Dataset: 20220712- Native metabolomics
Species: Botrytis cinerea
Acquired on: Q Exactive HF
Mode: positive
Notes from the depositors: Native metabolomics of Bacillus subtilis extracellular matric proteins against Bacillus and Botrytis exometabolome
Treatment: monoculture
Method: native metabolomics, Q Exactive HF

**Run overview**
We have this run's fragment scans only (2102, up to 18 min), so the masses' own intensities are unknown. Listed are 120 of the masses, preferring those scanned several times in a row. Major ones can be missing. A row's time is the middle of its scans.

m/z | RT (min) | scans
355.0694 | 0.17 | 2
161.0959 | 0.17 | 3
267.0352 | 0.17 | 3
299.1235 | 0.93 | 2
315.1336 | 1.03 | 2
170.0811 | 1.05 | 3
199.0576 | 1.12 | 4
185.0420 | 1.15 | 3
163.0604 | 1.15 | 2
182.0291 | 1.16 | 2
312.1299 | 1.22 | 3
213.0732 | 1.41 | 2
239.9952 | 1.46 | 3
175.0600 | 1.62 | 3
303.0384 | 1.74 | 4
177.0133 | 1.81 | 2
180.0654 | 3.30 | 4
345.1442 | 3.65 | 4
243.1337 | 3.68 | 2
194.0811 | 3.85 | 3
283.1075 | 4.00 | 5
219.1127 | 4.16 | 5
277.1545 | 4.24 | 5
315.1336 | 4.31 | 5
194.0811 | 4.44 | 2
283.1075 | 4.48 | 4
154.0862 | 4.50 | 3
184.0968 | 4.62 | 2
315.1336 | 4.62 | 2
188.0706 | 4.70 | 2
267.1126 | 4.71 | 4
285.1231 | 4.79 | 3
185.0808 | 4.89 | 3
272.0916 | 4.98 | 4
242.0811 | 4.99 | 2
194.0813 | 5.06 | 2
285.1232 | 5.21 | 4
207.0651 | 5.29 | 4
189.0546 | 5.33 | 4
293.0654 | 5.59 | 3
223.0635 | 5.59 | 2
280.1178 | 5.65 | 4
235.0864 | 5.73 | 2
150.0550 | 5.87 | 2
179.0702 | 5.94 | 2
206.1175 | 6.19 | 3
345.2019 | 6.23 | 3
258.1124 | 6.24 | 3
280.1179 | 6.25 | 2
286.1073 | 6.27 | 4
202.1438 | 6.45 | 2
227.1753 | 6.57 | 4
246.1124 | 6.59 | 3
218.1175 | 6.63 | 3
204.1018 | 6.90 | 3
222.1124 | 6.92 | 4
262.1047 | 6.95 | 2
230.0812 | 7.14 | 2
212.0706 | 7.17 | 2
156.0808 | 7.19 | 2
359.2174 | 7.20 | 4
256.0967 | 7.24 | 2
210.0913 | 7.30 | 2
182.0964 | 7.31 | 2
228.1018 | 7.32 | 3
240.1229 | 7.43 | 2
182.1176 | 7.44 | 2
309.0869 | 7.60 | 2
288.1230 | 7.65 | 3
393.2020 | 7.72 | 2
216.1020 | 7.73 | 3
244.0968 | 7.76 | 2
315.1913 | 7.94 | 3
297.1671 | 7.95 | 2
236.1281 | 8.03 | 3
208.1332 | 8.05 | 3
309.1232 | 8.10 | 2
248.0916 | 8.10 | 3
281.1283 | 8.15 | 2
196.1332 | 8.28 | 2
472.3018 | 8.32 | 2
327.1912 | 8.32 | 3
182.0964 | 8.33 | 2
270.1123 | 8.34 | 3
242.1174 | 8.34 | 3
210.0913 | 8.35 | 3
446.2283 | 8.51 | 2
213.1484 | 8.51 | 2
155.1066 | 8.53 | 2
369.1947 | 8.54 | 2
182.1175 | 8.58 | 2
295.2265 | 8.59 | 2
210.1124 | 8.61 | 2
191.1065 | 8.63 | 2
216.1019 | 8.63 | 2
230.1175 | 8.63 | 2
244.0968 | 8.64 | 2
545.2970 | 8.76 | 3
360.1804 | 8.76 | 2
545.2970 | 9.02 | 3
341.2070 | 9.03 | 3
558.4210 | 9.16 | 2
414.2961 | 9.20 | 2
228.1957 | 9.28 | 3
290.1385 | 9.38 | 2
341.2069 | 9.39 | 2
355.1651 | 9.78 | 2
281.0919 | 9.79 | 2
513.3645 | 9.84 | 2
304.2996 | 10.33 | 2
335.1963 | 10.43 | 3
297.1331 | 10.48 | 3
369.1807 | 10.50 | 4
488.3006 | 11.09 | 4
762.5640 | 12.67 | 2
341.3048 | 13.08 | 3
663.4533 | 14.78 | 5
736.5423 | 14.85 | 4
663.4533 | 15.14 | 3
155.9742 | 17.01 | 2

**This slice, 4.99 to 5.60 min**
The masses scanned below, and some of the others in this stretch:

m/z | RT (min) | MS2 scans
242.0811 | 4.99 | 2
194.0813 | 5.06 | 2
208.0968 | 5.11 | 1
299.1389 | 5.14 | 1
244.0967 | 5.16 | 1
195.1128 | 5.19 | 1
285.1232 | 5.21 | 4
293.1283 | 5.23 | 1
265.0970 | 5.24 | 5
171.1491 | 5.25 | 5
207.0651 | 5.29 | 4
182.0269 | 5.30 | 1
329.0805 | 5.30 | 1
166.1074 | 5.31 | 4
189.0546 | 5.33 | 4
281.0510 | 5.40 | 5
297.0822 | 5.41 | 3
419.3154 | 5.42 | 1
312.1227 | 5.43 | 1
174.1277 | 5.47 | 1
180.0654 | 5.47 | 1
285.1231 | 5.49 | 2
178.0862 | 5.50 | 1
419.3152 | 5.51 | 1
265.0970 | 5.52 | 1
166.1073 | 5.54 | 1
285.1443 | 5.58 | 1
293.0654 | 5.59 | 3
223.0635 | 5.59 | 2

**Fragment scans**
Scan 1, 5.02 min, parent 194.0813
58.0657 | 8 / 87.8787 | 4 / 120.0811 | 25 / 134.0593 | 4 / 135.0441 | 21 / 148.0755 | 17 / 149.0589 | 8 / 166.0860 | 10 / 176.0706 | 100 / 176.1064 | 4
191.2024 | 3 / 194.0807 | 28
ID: C10H12NO3+; most likely C10H11NO3 as [M+H]+. No structure assigned. Confidence 0.86.
Assigned peaks: 58.0657 C3H8N+; 120.0811 C8H10N+; 134.0593 C8H8NO+; 135.0441 C8H7O2+; 148.0755 C9H10NO+; 166.0860 C9H12NO2+; 176.0706 C10H10NO2+; 194.0807 C10H12NO3+ (precursor)

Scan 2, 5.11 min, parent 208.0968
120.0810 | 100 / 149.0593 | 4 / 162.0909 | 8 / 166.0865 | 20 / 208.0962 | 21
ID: N-acetylphenylalanine, CC(=O)NC(Cc1ccccc1)C(=O)O; C11H13NO3, [M+H]+. No standard was run. Confidence 0.92.
Chance of each structure for C11H13NO3 [M+H]+: 92% N-acetylphenylalanine, CC(=O)NC(Cc1ccccc1)C(=O)O; 8% not listed
Assigned peaks: 120.0810 C8H10N+ phenylalanine immonium; 149.0593 C9H9O2+ from *C(Cc1ccccc1)C(=O)O; 162.0909 C10H12NO+; 166.0865 C9H12NO2+; 208.0962 C11H14NO3+ (precursor)

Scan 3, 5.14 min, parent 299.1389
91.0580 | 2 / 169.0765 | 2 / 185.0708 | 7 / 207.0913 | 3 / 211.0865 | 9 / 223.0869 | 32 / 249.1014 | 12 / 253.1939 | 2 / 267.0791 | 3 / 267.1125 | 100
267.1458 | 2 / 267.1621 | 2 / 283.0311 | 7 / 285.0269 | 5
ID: C17H19N2O3+; most likely C17H18N2O3 as [M+H]+. No structure assigned. Confidence 0.98. Class: Harmala alkaloids.
Assigned peaks: 185.0708 C11H9N2O+; 211.0865 C13H11N2O+; 223.0869 C14H11N2O+; 267.1125 C16H15N2O2+

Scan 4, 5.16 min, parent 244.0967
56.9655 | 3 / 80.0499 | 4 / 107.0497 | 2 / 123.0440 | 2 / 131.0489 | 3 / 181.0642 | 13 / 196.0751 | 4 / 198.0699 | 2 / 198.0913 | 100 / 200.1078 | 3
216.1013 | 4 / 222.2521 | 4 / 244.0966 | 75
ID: C14H14NO3+; most likely C14H13NO3 as [M+H]+. No structure assigned. Confidence 0.85.
Assigned peaks: 80.0499 C5H6N+; 181.0642 C13H9O+; 196.0751 C13H10NO+; 198.0913 C13H12NO+; 244.0966 C14H14NO3+ (precursor)

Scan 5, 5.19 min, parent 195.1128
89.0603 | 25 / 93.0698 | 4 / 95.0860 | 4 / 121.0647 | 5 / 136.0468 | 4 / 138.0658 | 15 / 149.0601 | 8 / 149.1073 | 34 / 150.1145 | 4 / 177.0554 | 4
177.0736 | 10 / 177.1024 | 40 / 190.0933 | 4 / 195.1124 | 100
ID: C10H15N2O2+; most likely C10H14N2O2 as [M+H]+. No structure assigned. Confidence 0.73.
Assigned peaks: 93.0698 C7H9+; 95.0860 C7H11+; 121.0647 C8H9O+; 149.0601 C9H9O2+; 149.1073 C9H13N2+; 177.1024 C10H13N2O+; 195.1124 C10H15N2O2+ (precursor)

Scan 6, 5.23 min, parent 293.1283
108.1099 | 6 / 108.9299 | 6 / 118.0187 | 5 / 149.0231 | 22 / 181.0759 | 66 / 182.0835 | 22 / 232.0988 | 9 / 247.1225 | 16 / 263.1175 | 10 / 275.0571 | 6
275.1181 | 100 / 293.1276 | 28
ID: Composition C18H17N2O2+; not identified further. Confidence 1.00.
Assigned peaks: 181.0759 C12H9N2+; 182.0835 C12H10N2+•; 247.1225 C17H15N2+; 263.1175 C17H15N2O+; 275.1181 C18H15N2O+; 293.1276 C18H17N2O2+ (precursor)

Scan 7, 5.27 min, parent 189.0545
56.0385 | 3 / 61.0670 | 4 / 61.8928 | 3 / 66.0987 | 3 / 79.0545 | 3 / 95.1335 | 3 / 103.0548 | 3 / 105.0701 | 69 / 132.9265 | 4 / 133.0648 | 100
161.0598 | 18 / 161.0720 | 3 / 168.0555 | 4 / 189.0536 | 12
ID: Composition C11H9O3+; not identified further. Confidence 1.00.
Assigned peaks: 105.0701 C8H9+; 133.0648 C9H9O+; 161.0598 C10H9O2+; 189.0536 C11H9O3+ (precursor)

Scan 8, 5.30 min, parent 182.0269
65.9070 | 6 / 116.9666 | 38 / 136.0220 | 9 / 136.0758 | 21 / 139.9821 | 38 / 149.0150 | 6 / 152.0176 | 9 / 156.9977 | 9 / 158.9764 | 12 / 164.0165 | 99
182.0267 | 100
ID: Best ion formula, uncertain: C8H8NO2S+. The call may need more than this one scan.

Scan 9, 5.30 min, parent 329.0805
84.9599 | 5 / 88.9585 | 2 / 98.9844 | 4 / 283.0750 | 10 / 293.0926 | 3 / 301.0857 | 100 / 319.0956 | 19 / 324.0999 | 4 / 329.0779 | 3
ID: Best ion formula, uncertain: C21H13O4+. Confidence 0.63.
Assigned peaks: 283.0750 C20H11O2+; 301.0857 C20H13O3+; 329.0779 C21H13O4+ (precursor)

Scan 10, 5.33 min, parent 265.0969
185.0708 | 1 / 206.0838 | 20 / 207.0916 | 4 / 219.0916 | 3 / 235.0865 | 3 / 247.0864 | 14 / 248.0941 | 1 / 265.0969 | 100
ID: Likely Perlolyrine, OCc1ccc(-c2nccc3c2[nH]c2ccccc23)o1 (C16H12N2O2, [M+H]+). Confidence 0.73.
Chance of each structure for C16H12N2O2 [M+H]+: 73% Perlolyrine, OCc1ccc(-c2nccc3c2[nH]c2ccccc23)o1; 27% not listed
Assigned peaks: 185.0708 C11H9N2O+; 206.0838 C14H10N2+•; 207.0916 C14H11N2+; 219.0916 C15H11N2+; 235.0865 C15H11N2O+; 247.0864 C16H11N2O+; 265.0969 C16H13N2O2+ (precursor)

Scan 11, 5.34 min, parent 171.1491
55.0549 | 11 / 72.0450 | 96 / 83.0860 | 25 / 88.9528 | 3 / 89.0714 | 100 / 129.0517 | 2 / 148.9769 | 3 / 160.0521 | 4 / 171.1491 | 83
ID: C9H19N2O+; most likely C9H18N2O as [M+H]+. No structure assigned. Confidence 0.90.
Chance of each structure for C9H18N2O [M+H]+: 28% 3-Cyclohexyl-1,1-dimethylurea, CN(C)C(=O)NC1CCCCC1; 72% not listed
Assigned peaks: 55.0549 C4H7+; 72.0450 C3H6NO+; 83.0860 C6H11+; 89.0714 C3H9N2O+; 171.1491 C9H19N2O+ (precursor)

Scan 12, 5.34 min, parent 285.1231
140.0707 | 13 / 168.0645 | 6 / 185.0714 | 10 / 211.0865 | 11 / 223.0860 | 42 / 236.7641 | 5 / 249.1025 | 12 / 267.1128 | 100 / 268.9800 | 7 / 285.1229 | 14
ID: Tentatively Fusarindole D, O=C(CCC(O)CO)c1nccc2c1[nH]c1ccccc12 or a related isomer (C16H16N2O3, [M+H]+). Confidence 0.51. Class: Harmala alkaloids.
Chance of each structure for C16H16N2O3 [M+H]+: 31% Fusarindole D, O=C(CCC(O)CO)c1nccc2c1[nH]c1ccccc12; 8% Fusarindole E, O=C(c1nccc2c1[nH]c1ccccc12)C(O)CCCO; 3% CC(O)C(O)CC(=O)c1nccc2c1[nH]c1ccccc12 (in silico); 58% not listed
Assigned peaks: 140.0707 C7H10NO2+; 185.0714 C11H9N2O+; 211.0865 C13H11N2O+; 223.0860 C14H11N2O+; 249.1025 C16H13N2O+; 267.1128 C16H15N2O2+; 285.1229 C16H17N2O3+ (precursor)

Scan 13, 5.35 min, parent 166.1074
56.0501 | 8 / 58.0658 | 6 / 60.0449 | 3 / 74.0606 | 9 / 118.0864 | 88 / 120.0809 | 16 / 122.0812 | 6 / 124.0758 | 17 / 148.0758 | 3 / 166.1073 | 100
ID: Tentatively 2-hydroxy-N,N-bis(2-hydroxyethyl)ethanamine oxide, [O-][N+](CCO)(CCO)CCO (C6H15NO4, [M+H]+). Confidence 0.62.
Chance of each structure for C6H15NO4 [M+H]+: 62% 2-hydroxy-N,N-bis(2-hydroxyethyl)ethanamine oxide, [O-][N+](CCO)(CCO)CCO; 38% not listed
Assigned peaks: 56.0501 C3H6N+; 58.0658 C3H8N+; 74.0606 C3H8NO+; 118.0864 C5H12NO2+; 122.0812 C4H12NO3+; 166.1073 C6H16NO4+ (precursor)

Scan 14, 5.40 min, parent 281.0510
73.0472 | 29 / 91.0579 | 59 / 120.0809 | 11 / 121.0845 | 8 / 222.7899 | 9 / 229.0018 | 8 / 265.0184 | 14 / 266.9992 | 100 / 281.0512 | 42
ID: Reads as siloxane background ion. Confidence 0.95.

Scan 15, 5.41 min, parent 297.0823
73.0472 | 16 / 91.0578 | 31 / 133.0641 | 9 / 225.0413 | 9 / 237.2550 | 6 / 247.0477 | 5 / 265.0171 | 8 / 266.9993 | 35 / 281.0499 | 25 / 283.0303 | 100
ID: Likely iron adduct ion: FeC10H25O4S+. Confidence 0.68.

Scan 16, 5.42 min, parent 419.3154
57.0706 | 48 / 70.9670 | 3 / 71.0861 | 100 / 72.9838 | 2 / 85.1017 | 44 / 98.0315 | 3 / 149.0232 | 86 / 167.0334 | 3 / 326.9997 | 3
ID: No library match. No formula scored well. By mass alone: 149.0232 C8H5O3+, 85.1017 C6H13+. Often a marker: 149.0232 (phthalate); isomers are possible.

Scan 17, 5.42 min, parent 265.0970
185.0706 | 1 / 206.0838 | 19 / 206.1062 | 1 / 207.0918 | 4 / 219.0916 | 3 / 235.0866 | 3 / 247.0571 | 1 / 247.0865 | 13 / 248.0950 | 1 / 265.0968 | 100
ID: Likely Perlolyrine, OCc1ccc(-c2nccc3c2[nH]c2ccccc23)o1 (C16H12N2O2, [M+H]+). Confidence 0.73.
Chance of each structure for C16H12N2O2 [M+H]+: 73% Perlolyrine, OCc1ccc(-c2nccc3c2[nH]c2ccccc23)o1; 27% not listed
Assigned peaks: 185.0706 C11H9N2O+; 206.0838 C14H10N2+•; 207.0918 C14H11N2+; 219.0916 C15H11N2+; 235.0866 C15H11N2O+; 247.0865 C16H11N2O+; 265.0968 C16H13N2O2+ (precursor)

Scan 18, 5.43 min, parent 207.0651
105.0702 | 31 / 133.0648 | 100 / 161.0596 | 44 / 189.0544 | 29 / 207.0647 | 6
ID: Composition C11H11O4+; not identified further. Confidence 1.00.
Assigned peaks: 105.0702 C8H9+; 133.0648 C9H9O+; 161.0596 C10H9O2+; 189.0544 C11H9O3+; 207.0647 C11H11O4+ (precursor)

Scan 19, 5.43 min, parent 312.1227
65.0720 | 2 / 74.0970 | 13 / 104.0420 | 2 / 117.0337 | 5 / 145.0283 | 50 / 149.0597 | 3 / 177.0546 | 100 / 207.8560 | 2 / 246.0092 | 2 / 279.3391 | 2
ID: Composition C18H18NO4+; not identified further. Confidence 1.00.
Assigned peaks: 117.0337 C8H5O+; 145.0283 C9H5O2+; 177.0546 C10H9O3+

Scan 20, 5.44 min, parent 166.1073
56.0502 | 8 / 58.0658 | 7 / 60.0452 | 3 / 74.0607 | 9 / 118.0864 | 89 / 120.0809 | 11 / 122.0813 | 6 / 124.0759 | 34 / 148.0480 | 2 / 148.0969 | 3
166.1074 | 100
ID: Tentatively 2-hydroxy-N,N-bis(2-hydroxyethyl)ethanamine oxide, [O-][N+](CCO)(CCO)CCO (C6H15NO4, [M+H]+). Confidence 0.61.
Chance of each structure for C6H15NO4 [M+H]+: 61% 2-hydroxy-N,N-bis(2-hydroxyethyl)ethanamine oxide, [O-][N+](CCO)(CCO)CCO; 39% not listed
Assigned peaks: 56.0502 C3H6N+; 58.0658 C3H8N+; 74.0607 C3H8NO+; 118.0864 C5H12NO2+; 122.0813 C4H12NO3+; 166.1074 C6H16NO4+ (precursor)

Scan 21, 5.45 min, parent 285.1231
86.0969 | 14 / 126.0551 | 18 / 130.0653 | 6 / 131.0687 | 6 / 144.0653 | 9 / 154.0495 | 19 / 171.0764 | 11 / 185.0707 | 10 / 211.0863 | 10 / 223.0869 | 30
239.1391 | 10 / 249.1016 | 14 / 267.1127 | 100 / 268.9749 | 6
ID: C16H17N2O3+; most likely C16H16N2O3 as [M+H]+. No structure assigned. Confidence 0.98.
Chance of each structure for C16H16N2O3 [M+H]+: 24% Fusarindole D, O=C(CCC(O)CO)c1nccc2c1[nH]c1ccccc12; 6% Fusarindole E, O=C(c1nccc2c1[nH]c1ccccc12)C(O)CCCO; 4% O=C(CCCC(O)O)c1nccc2c1[nH]c1ccccc12 (in silico); 4% O=C(CCCCO)c1nccc2c1[nH]c1ccc(O)cc12; 62% not listed
Assigned peaks: 126.0551 C6H8NO2+; 130.0653 C9H8N+; 144.0653 C6H10NO3+; 154.0495 C7H8NO3+; 171.0764 C7H11N2O3+; 185.0707 C11H9N2O+; 211.0863 C13H11N2O+; 223.0869 C14H11N2O+; 249.1016 C16H13N2O+; 267.1127 C16H15N2O2+

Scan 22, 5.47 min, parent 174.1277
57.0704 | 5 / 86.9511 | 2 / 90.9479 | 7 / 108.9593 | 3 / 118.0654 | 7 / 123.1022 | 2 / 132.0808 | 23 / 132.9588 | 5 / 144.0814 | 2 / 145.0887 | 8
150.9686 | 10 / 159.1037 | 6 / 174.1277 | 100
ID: Tentatively 2,2,4-Trimethyl-1,2-dihydroquinoline, CC1=CC(C)(C)Nc2ccccc21 (C12H15N, [M+H]+). Confidence 0.66.
Chance of each structure for C12H15N [M+H]+: 66% 2,2,4-Trimethyl-1,2-dihydroquinoline, CC1=CC(C)(C)Nc2ccccc21; 34% not listed
Assigned peaks: 57.0704 C4H9+; 118.0654 C8H8N+; 132.0808 C9H10N+; 144.0814 C10H10N+; 145.0887 C10H11N+•; 159.1037 C11H13N+•; 174.1277 C12H16N+ (precursor)

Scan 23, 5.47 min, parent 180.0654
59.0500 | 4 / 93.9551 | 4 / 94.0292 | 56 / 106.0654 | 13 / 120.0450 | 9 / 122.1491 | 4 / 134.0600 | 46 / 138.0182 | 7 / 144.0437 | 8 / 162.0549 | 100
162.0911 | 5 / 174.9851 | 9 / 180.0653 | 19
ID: C9H10NO3+; most likely C9H9NO3 as [M+H]+. No structure assigned. Confidence 0.79.
Chance of each structure for C9H9NO3 [M+H]+: 20% O=C(OCC#CCO)c1ccc[nH]1 (in silico); 3% 5-(cyclopropanecarbonyl)-1H-pyrrole-2-carboxylic acid, O=C(O)c1ccc(C(=O)C2CC2)[nH]1; 77% not listed
Assigned peaks: 94.0292 C5H4NO+; 106.0654 C7H8N+; 120.0450 C7H6NO+; 134.0600 C8H8NO+; 138.0182 C6H4NO3+; 144.0437 C9H6NO+; 162.0549 C9H8NO2+; 180.0653 C9H10NO3+ (precursor)

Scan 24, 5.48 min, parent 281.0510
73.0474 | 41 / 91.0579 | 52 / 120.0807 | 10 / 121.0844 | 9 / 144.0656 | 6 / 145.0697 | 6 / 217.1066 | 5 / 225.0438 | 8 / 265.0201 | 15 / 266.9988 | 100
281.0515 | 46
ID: Reads as siloxane background ion. Confidence 0.95.

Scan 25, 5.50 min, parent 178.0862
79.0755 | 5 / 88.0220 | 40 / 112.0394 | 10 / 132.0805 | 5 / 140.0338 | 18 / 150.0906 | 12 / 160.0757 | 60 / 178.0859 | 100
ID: Composition C10H12NO2+; not identified further. Confidence 0.99.
Assigned peaks: 112.0394 C5H6NO2+; 132.0805 C9H10N+; 150.0906 C9H12NO+; 160.0757 C10H10NO+; 178.0859 C10H12NO2+ (precursor)

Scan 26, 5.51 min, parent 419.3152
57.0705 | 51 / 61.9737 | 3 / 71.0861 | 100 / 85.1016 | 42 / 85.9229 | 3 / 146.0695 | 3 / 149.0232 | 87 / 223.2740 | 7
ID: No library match. No formula scored well. By mass alone: 149.0232 C8H5O3+, 85.1016 C6H13+. Often a marker: 149.0232 (phthalate); isomers are possible.

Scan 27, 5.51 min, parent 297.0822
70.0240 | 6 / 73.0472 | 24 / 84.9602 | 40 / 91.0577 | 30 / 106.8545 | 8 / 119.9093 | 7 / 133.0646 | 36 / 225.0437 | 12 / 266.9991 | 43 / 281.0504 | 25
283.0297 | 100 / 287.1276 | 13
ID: Reads as metal adduct ion. Confidence 0.52.

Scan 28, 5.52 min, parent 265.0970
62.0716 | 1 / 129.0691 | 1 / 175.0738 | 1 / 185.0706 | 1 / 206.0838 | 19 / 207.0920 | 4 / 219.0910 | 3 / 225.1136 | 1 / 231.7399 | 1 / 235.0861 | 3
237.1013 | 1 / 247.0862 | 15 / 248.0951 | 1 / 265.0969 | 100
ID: Likely Perlolyrine, OCc1ccc(-c2nccc3c2[nH]c2ccccc23)o1 (C16H12N2O2, [M+H]+). Confidence 0.73.
Chance of each structure for C16H12N2O2 [M+H]+: 73% Perlolyrine, OCc1ccc(-c2nccc3c2[nH]c2ccccc23)o1; 27% not listed
Assigned peaks: 185.0706 C11H9N2O+; 206.0838 C14H10N2+•; 207.0920 C14H11N2+; 219.0910 C15H11N2+; 235.0861 C15H11N2O+; 247.0862 C16H11N2O+; 265.0969 C16H13N2O2+ (precursor)

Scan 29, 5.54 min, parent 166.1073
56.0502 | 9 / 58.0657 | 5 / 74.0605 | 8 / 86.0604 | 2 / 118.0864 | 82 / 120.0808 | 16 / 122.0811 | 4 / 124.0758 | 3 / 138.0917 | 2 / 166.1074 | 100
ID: Tentatively 2-hydroxy-N,N-bis(2-hydroxyethyl)ethanamine oxide, [O-][N+](CCO)(CCO)CCO (C6H15NO4, [M+H]+). Confidence 0.63.
Chance of each structure for C6H15NO4 [M+H]+: 63% 2-hydroxy-N,N-bis(2-hydroxyethyl)ethanamine oxide, [O-][N+](CCO)(CCO)CCO; 37% not listed
Assigned peaks: 56.0502 C3H6N+; 58.0657 C3H8N+; 74.0605 C3H8NO+; 118.0864 C5H12NO2+; 122.0811 C4H12NO3+; 166.1074 C6H16NO4+ (precursor)

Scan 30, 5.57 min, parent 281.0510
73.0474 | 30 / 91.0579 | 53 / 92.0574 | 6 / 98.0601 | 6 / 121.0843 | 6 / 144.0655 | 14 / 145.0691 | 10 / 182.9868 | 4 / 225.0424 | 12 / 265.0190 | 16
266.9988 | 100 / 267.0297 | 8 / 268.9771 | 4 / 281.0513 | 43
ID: Reads as siloxane background ion. Confidence 0.95.

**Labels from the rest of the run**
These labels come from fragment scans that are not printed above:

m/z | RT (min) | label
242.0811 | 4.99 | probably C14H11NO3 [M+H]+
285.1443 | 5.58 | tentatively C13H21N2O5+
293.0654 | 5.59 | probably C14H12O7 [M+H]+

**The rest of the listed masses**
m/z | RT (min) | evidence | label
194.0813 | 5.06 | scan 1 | probably C10H11NO3 [M+H]+
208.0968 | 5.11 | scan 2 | N-acetylphenylalanine, C11H13NO3 [M+H]+
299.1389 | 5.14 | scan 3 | probably C17H18N2O3 [M+H]+
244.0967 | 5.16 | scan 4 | probably C14H13NO3 [M+H]+
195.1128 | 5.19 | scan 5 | probably C10H14N2O2 [M+H]+
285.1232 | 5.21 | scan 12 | tentatively Fusarindole D or an isomer, C16H16N2O3 [M+H]+
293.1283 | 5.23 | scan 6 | C18H17N2O2+
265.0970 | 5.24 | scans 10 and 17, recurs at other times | likely Perlolyrine, C16H12N2O2 [M+H]+ (perhaps background, or a peak's tail)
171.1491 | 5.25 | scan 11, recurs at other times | probably C9H18N2O [M+H]+ (perhaps background, or a peak's tail)
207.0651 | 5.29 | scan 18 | C11H11O4+
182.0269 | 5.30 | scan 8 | tentatively C8H8NO2S+
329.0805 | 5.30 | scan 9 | tentatively C21H13O4+
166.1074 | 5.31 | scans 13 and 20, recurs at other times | tentatively 2-hydroxy-N,N-bis(2-hydroxyethyl)ethanamine oxide, C6H15NO4 [M+H]+, usually a lab contaminant (perhaps background, or a peak's tail)
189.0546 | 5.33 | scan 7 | C11H9O3+
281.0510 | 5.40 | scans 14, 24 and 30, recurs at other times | probably a siloxane background ion (perhaps background, or a peak's tail)
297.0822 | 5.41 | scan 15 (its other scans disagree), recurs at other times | probably an iron adduct ion (perhaps background, or a peak's tail)
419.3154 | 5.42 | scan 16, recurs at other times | unlabelled (perhaps background, or a peak's tail)
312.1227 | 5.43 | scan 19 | C18H18NO4+
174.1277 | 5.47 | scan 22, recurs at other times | tentatively 2,2,4-Trimethyl-1,2-dihydroquinoline, C12H15N [M+H]+, usually a lab contaminant (perhaps background, or a peak's tail)
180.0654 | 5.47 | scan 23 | probably C9H9NO3 [M+H]+
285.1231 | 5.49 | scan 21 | probably C16H16N2O3 [M+H]+
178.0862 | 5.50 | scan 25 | C10H12NO2+
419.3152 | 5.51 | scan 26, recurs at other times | unlabelled (perhaps background, or a peak's tail)
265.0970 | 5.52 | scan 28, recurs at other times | likely Perlolyrine, C16H12N2O2 [M+H]+ (perhaps background, or a peak's tail)
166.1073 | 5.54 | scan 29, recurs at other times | tentatively 2-hydroxy-N,N-bis(2-hydroxyethyl)ethanamine oxide, C6H15NO4 [M+H]+, usually a lab contaminant (perhaps background, or a peak's tail)
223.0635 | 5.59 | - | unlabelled